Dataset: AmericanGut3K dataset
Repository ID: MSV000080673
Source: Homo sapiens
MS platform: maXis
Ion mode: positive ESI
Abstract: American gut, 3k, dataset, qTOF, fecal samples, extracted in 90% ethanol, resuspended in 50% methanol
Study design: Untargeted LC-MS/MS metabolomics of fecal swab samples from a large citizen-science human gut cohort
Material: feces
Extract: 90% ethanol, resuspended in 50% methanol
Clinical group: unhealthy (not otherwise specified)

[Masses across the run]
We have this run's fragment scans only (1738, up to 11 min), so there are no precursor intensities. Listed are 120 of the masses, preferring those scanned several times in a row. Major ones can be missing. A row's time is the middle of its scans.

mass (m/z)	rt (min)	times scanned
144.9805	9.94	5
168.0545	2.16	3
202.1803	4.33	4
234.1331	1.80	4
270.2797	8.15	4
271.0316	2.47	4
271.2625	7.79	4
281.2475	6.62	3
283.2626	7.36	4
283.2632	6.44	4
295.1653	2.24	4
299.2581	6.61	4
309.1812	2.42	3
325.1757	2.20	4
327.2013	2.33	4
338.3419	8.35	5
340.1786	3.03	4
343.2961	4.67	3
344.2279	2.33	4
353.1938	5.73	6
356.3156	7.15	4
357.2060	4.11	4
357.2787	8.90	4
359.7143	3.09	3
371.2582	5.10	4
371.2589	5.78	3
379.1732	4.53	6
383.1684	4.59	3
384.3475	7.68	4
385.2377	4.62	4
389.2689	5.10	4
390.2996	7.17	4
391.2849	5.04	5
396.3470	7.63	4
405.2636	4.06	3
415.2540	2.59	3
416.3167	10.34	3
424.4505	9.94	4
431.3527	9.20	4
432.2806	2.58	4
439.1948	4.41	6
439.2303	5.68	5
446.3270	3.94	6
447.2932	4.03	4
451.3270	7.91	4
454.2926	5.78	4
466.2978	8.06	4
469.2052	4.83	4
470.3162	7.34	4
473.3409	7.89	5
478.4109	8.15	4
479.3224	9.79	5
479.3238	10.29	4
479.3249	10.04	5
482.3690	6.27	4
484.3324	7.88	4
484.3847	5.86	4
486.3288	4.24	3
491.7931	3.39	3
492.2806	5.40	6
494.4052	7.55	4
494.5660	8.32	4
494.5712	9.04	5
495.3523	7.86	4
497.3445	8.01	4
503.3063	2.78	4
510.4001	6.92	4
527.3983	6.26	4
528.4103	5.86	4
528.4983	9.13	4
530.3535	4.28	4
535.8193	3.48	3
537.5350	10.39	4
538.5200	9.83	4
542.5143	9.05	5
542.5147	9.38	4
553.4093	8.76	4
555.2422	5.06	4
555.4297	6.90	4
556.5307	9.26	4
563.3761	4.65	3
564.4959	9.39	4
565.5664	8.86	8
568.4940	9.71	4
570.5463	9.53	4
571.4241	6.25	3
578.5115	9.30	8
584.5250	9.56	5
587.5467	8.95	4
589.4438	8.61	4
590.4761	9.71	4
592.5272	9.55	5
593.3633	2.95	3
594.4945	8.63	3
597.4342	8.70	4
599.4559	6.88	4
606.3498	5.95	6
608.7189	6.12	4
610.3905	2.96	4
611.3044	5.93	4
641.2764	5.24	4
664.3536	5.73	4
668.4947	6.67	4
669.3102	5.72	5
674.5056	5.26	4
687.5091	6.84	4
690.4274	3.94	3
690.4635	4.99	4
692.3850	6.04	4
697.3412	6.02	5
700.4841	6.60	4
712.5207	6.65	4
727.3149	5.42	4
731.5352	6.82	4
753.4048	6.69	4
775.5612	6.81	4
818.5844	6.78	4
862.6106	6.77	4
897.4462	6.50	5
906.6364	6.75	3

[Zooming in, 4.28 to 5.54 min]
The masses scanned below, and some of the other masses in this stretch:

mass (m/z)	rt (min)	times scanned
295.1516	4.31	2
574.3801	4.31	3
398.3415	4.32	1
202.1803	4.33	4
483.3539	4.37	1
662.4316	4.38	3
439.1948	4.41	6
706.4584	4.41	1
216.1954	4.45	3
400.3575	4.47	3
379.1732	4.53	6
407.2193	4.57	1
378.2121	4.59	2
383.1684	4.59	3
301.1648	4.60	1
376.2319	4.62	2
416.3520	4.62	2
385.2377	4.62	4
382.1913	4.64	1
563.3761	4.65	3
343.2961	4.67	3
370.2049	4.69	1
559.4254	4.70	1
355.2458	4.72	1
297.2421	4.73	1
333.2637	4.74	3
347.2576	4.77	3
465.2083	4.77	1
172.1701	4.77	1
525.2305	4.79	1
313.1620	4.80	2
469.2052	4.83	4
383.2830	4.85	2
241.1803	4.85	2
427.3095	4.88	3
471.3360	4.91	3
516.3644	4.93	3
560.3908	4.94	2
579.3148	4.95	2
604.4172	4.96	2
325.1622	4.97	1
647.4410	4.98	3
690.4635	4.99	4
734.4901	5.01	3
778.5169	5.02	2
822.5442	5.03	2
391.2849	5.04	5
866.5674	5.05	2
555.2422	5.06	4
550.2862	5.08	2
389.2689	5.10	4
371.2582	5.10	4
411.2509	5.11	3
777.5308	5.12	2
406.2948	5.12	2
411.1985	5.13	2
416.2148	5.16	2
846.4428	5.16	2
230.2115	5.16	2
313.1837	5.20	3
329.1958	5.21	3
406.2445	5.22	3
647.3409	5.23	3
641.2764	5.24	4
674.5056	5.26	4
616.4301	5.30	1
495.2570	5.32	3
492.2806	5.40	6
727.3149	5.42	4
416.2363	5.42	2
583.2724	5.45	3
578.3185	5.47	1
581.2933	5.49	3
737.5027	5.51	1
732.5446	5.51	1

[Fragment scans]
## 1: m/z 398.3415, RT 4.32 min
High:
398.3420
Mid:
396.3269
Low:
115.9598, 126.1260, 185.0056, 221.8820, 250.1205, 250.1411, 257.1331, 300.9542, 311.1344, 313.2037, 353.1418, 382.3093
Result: Best ion formula, uncertain: C27H44NO+.

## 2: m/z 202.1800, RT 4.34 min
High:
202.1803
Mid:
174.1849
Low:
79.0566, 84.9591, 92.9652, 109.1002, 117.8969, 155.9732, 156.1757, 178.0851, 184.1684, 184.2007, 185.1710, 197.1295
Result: Ion C11H24NO2+, likely [M+H]+ of C11H23NO2; structure open. A better scan would help confirm this.
Fragment ions:
  109.1002 = C8H13+
  174.1849 = C10H24NO+
  184.1684 = C11H22NO+
  202.1803 = precursor

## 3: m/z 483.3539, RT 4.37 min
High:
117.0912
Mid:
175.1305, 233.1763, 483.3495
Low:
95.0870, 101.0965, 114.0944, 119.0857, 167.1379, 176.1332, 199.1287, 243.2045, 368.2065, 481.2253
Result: [M+H]+ of C24H50O9, probably PPG (8), CC(O)COC(C)COC(C)COC(C)COC(C)COC(C)COC(C)COC(C)CO. Class: Organooxygen compounds.
Fragment ions:
  101.0965 = C6H13O+
  117.0912 = C6H13O2+
  119.0857 = C9H11+
  483.3495 = precursor
Possible structures for C24H50O9 [M+H]+ (probability):
  PPG (8), CC(O)COC(C)COC(C)COC(C)COC(C)COC(C)COC(C)COC(C)CO (0.83)
  CC(O)COC(C)COC(C)COC(C)COCC(C)OCC(C)OCC(C)OCC(C)O (0.03)
  other (0.14)

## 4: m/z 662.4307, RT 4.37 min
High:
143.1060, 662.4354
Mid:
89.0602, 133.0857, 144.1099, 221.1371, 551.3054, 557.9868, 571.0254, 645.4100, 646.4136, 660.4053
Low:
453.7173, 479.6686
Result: Composition C30H64NO14+; not identified further. A better scan would help confirm this.
Fragment ions:
  89.0602 = C4H9O2+
  143.1060 = C8H15O2+
  221.1371 = C10H21O5+
  662.4354 = precursor

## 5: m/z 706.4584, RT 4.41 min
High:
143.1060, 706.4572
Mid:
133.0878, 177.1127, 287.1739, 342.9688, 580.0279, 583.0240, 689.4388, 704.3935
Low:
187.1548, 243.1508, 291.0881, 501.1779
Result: Best ion formula, uncertain: C32H68NO15+. A better scan would help confirm this.
Fragment ions:
  143.1060 = C8H15O2+
  177.1127 = C8H17O4+
  706.4572 = precursor

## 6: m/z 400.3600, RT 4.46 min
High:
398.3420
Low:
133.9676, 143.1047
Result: Best ion formula, uncertain: C27H46NO+. A better scan would help confirm this.

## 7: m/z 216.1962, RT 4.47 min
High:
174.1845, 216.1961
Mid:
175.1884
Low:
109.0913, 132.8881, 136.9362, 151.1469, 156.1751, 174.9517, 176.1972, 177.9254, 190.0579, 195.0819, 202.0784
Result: Ion C12H26NO2+, likely [M+H]+ of C12H25NO2; structure open. A better scan would help confirm this.
Fragment ions:
  156.1751 = C10H22N+
  174.1845 = C10H24NO+
  216.1961 = precursor
Possible structures for C12H25NO2 [M+H]+ (probability):
  CC(=O)NCCCCCCCCCCO (in silico) (0.09)
  CCCCCCCCN(CCO)C(C)=O (in silico) (0.05)
  other (0.86)

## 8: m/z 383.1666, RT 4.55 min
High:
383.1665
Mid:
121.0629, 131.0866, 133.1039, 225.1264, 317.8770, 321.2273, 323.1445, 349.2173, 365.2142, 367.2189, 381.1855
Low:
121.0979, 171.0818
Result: Best ion formula, uncertain: C17H28NaO8+. A better scan would help confirm this.

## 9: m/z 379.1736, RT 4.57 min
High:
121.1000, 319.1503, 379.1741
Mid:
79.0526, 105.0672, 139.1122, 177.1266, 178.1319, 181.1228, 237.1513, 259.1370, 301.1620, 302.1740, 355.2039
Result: Ion C18H28NaO7+, likely [M+Na]+ of C18H28O7; structure open.

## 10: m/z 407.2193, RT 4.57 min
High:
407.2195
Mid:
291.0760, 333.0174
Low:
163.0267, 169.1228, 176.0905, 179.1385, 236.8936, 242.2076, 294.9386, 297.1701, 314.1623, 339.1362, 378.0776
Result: Best ion formula, uncertain: C24H32NaO4+. Another ion of the same compound would help confirm this.

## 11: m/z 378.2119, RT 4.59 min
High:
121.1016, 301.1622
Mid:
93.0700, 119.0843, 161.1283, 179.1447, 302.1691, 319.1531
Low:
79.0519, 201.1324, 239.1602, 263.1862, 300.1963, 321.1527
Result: Best ion formula, uncertain: C17H32NO8+. A better scan would help confirm this.

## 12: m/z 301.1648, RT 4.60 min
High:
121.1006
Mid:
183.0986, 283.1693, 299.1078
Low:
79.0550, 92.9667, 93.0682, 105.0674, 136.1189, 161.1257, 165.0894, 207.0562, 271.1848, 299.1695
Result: Ion C15H25O6+, likely [M+H]+ of C15H24O6; structure open.
Fragment ions:
  79.0550 = C6H7+
  121.1006 = C9H13+

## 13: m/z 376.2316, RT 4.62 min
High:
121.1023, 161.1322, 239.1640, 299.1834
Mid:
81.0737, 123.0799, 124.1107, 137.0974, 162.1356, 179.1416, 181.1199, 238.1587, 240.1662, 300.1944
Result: Ion C18H34NO7+, likely [M+NH4]+ of C18H30O7; structure open. A better scan would help confirm this.
Fragment ions:
  123.0799 = C8H11O+
  161.1322 = C12H17+
  239.1640 = C14H23O3+
  299.1834 = C16H27O5+

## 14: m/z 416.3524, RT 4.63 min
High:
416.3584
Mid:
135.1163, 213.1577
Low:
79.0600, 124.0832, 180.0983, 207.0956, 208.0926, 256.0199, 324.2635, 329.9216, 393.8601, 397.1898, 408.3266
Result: Low-mass fragments fit 135.1163 C10H15+. No formula scored well. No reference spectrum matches.

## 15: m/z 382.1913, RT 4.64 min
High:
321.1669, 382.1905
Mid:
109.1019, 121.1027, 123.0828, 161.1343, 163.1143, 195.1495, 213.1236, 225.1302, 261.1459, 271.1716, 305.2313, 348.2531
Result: Best ion formula, uncertain: C22H25FN3O2+. A better scan would help confirm this.

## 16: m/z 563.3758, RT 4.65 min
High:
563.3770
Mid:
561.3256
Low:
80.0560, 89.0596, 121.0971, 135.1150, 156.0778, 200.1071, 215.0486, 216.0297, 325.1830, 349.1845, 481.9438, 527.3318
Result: Composition C27H56NaO10+; not identified further. Another ion of the same compound would help confirm this.

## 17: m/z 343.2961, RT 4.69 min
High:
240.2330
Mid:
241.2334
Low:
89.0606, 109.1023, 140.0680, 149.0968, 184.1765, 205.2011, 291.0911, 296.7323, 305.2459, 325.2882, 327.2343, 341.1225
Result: Composition C19H39N2O3+; not identified further. Class: Carboxylic acids and derivatives. A better scan would help confirm this.
Fragment ions:
  240.2330 = C15H30NO+

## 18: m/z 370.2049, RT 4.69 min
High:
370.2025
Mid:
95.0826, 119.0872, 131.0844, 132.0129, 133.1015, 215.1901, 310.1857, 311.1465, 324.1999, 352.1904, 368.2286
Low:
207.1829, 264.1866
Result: Best ion formula, uncertain: C19H32NO4S+. A better scan would help confirm this.

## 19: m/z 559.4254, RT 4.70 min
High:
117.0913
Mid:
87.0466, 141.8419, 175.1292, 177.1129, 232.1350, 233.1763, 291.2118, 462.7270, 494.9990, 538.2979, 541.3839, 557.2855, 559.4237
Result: Low-mass fragments fit 117.0913 C6H13O2+. No formula scored well. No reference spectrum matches.

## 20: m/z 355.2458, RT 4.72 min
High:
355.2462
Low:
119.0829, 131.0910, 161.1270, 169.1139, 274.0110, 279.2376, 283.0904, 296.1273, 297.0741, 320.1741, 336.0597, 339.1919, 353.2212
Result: Composition C18H36NaO5+; not identified further. Another ion of the same compound would help confirm this.

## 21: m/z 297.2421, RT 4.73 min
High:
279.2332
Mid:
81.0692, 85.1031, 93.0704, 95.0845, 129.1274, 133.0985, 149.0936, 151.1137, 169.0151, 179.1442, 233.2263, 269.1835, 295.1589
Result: Mass differences fit CH2O2 + H2O to 233.2263. Low-mass fragments fit 93.0704 C7H9+, 81.0692 C6H9+. No formula scored well. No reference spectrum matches.

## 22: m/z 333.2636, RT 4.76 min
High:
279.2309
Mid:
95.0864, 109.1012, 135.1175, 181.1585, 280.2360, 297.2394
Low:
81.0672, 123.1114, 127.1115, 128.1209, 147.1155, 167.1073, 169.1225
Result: Ion C18H37O5+, likely [M+H]+ of C18H36O5; structure open. A better scan would help confirm this.
Fragment ions:
  95.0864 = C7H11+
  109.1012 = C8H13+
  127.1115 = C8H15O+
  135.1175 = C10H15+
  167.1073 = C10H15O2+
  169.1225 = C10H17O2+
  181.1585 = C12H21O+
  279.2309 = C18H31O2+

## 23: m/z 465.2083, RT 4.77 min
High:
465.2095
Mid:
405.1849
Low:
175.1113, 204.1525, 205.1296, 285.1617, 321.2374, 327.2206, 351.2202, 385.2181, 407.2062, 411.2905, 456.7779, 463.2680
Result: Best ion formula, uncertain: C22H34NaO9+.

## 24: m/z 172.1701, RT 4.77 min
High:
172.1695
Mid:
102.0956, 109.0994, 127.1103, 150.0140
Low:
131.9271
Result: Best ion formula, uncertain: C10H22NO+. A better scan would help confirm this.

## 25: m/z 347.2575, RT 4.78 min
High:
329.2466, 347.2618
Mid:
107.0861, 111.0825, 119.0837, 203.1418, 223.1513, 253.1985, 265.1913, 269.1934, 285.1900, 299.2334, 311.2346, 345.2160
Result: Mass differences fit H2O to 329.2466, 2 H2O to 311.2346. Low-mass fragments fit 107.0861 C8H11+. No formula scored well. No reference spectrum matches.

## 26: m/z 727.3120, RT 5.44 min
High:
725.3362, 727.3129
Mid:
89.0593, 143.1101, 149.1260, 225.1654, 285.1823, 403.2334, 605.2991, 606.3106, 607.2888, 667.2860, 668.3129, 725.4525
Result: Best ion formula, uncertain: C33H52NaO16+. Another ion of the same compound would help confirm this.

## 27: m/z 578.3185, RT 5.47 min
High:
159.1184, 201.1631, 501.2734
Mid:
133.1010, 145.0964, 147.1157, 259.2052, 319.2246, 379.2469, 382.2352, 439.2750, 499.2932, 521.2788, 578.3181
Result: Best ion formula, uncertain: C27H48NO12+. A better scan would help confirm this.

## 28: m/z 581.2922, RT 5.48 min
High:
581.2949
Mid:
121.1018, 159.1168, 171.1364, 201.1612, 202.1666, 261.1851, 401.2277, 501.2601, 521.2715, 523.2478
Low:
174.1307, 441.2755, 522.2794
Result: Best ion formula, uncertain: C28H46NaO11+.
Fragment ions:
  121.1018 = C9H13+
  159.1168 = C12H15+
  261.1851 = C17H25O2+
  401.2277 = C22H34NaO5+
  521.2715 = C26H42NaO9+
  523.2478 = C25H40NaO10+
  581.2949 = precursor

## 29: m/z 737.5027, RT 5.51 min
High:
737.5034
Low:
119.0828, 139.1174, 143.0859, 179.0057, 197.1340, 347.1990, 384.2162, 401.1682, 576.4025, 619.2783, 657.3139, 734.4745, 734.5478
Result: Best ion formula, uncertain: C36H74NaO13+. Another ion of the same compound would help confirm this.

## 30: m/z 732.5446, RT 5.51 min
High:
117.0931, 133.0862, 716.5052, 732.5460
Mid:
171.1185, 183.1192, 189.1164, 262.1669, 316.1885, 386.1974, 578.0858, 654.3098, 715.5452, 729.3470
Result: Best ion formula, uncertain: C36H78NO13+. A better scan would help confirm this.

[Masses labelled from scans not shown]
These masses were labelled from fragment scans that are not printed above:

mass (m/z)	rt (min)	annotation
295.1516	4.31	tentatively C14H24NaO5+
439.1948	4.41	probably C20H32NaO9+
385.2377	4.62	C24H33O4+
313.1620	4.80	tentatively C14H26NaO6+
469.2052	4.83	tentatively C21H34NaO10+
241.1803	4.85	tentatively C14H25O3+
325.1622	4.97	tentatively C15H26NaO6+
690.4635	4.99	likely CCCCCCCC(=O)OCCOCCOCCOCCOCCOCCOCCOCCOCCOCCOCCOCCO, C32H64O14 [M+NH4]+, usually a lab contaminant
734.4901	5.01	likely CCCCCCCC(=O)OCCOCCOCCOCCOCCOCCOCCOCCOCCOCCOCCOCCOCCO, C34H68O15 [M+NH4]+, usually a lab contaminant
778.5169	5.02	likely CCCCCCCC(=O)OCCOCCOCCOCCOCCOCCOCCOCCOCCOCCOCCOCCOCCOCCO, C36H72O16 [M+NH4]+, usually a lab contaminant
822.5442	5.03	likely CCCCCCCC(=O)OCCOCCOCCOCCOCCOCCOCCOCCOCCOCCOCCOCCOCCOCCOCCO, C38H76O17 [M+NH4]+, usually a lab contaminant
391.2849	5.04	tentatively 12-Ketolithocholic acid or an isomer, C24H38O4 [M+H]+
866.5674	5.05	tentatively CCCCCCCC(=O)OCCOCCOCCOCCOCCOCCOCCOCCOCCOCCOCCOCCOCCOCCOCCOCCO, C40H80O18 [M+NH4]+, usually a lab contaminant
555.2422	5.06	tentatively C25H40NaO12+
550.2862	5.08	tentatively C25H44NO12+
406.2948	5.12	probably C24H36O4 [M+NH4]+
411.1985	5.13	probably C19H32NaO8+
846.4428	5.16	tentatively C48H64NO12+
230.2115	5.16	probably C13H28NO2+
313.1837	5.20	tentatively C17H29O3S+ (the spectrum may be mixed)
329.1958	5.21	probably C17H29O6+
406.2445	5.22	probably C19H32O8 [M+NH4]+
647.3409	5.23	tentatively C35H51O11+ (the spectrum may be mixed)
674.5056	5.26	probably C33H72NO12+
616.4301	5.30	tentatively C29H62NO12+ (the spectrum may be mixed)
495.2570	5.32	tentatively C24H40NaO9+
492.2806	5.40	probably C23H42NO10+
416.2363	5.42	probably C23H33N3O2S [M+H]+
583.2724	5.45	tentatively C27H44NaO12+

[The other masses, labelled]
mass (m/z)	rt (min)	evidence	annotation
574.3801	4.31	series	likely an ethoxylated polymer, one of a series with steps of C2H4O
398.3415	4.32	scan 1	tentatively C27H44NO+
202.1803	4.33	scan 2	probably C11H23NO2 [M+H]+
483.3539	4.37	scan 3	likely PPG (8), C24H50O9 [M+H]+, usually a lab contaminant
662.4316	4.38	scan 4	probably C30H64NO14+
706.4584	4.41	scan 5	tentatively C32H68NO15+
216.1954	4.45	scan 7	probably C12H25NO2 [M+H]+
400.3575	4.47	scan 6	tentatively C27H46NO+
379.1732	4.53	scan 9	probably C18H28O7 [M+Na]+
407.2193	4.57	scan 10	tentatively C24H32NaO4+
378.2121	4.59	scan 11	tentatively C17H32NO8+
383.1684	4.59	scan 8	tentatively C17H28NaO8+
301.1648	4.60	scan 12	probably C15H24O6 [M+H]+
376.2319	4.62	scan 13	probably C18H30O7 [M+NH4]+
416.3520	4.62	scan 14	not assigned
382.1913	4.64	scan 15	tentatively C22H25FN3O2+
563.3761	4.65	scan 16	probably C27H56NaO10+
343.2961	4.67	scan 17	probably C19H39N2O3+
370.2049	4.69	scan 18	tentatively C19H32NO4S+
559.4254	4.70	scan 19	not assigned
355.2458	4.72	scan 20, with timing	probably [M+Na]+ of the molecule that gives 333.2637 (C18H36O5)
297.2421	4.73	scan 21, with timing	probably [M+H-2H2O]+ of the molecule that gives 333.2637 (C18H36O5)
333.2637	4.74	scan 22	probably C18H36O5 [M+H]+
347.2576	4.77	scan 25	not assigned
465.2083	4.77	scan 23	tentatively C22H34NaO9+
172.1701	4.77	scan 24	tentatively C10H22NO+
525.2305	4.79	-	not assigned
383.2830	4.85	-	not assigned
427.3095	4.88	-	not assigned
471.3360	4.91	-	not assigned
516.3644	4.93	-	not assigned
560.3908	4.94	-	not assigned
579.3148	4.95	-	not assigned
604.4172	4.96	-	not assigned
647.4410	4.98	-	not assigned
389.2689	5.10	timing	probably [M+H]+ of the molecule that gives 406.2948 (C24H36O4)
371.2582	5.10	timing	probably [M+H-H2O]+ of the molecule that gives 406.2948 (C24H36O4)
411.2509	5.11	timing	probably [M+Na]+ of the molecule that gives 406.2948 (C24H36O4)
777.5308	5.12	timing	probably [2M+H]+ of the molecule that gives 406.2948 (C24H36O4)
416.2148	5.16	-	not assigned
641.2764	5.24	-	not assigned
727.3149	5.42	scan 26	tentatively C33H52NaO16+
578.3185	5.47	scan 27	tentatively C27H48NO12+
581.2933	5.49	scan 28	tentatively C28H46NaO11+
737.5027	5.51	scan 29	tentatively C36H74NaO13+
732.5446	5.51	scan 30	tentatively C36H78NO13+

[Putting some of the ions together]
- At 4.74 min, 3 masses probably come from one molecule, C18H36O5: 333.2637 [M+H]+, 355.2458 [M+Na]+ and 297.2421 [M+H-2H2O]+.
- At 5.12 min, 5 masses probably come from one molecule, C24H36O4: 406.2948 [M+NH4]+, 389.2689 [M+H]+, 411.2509 [M+Na]+, 371.2582 [M+H-H2O]+ and 777.5308 [2M+H]+.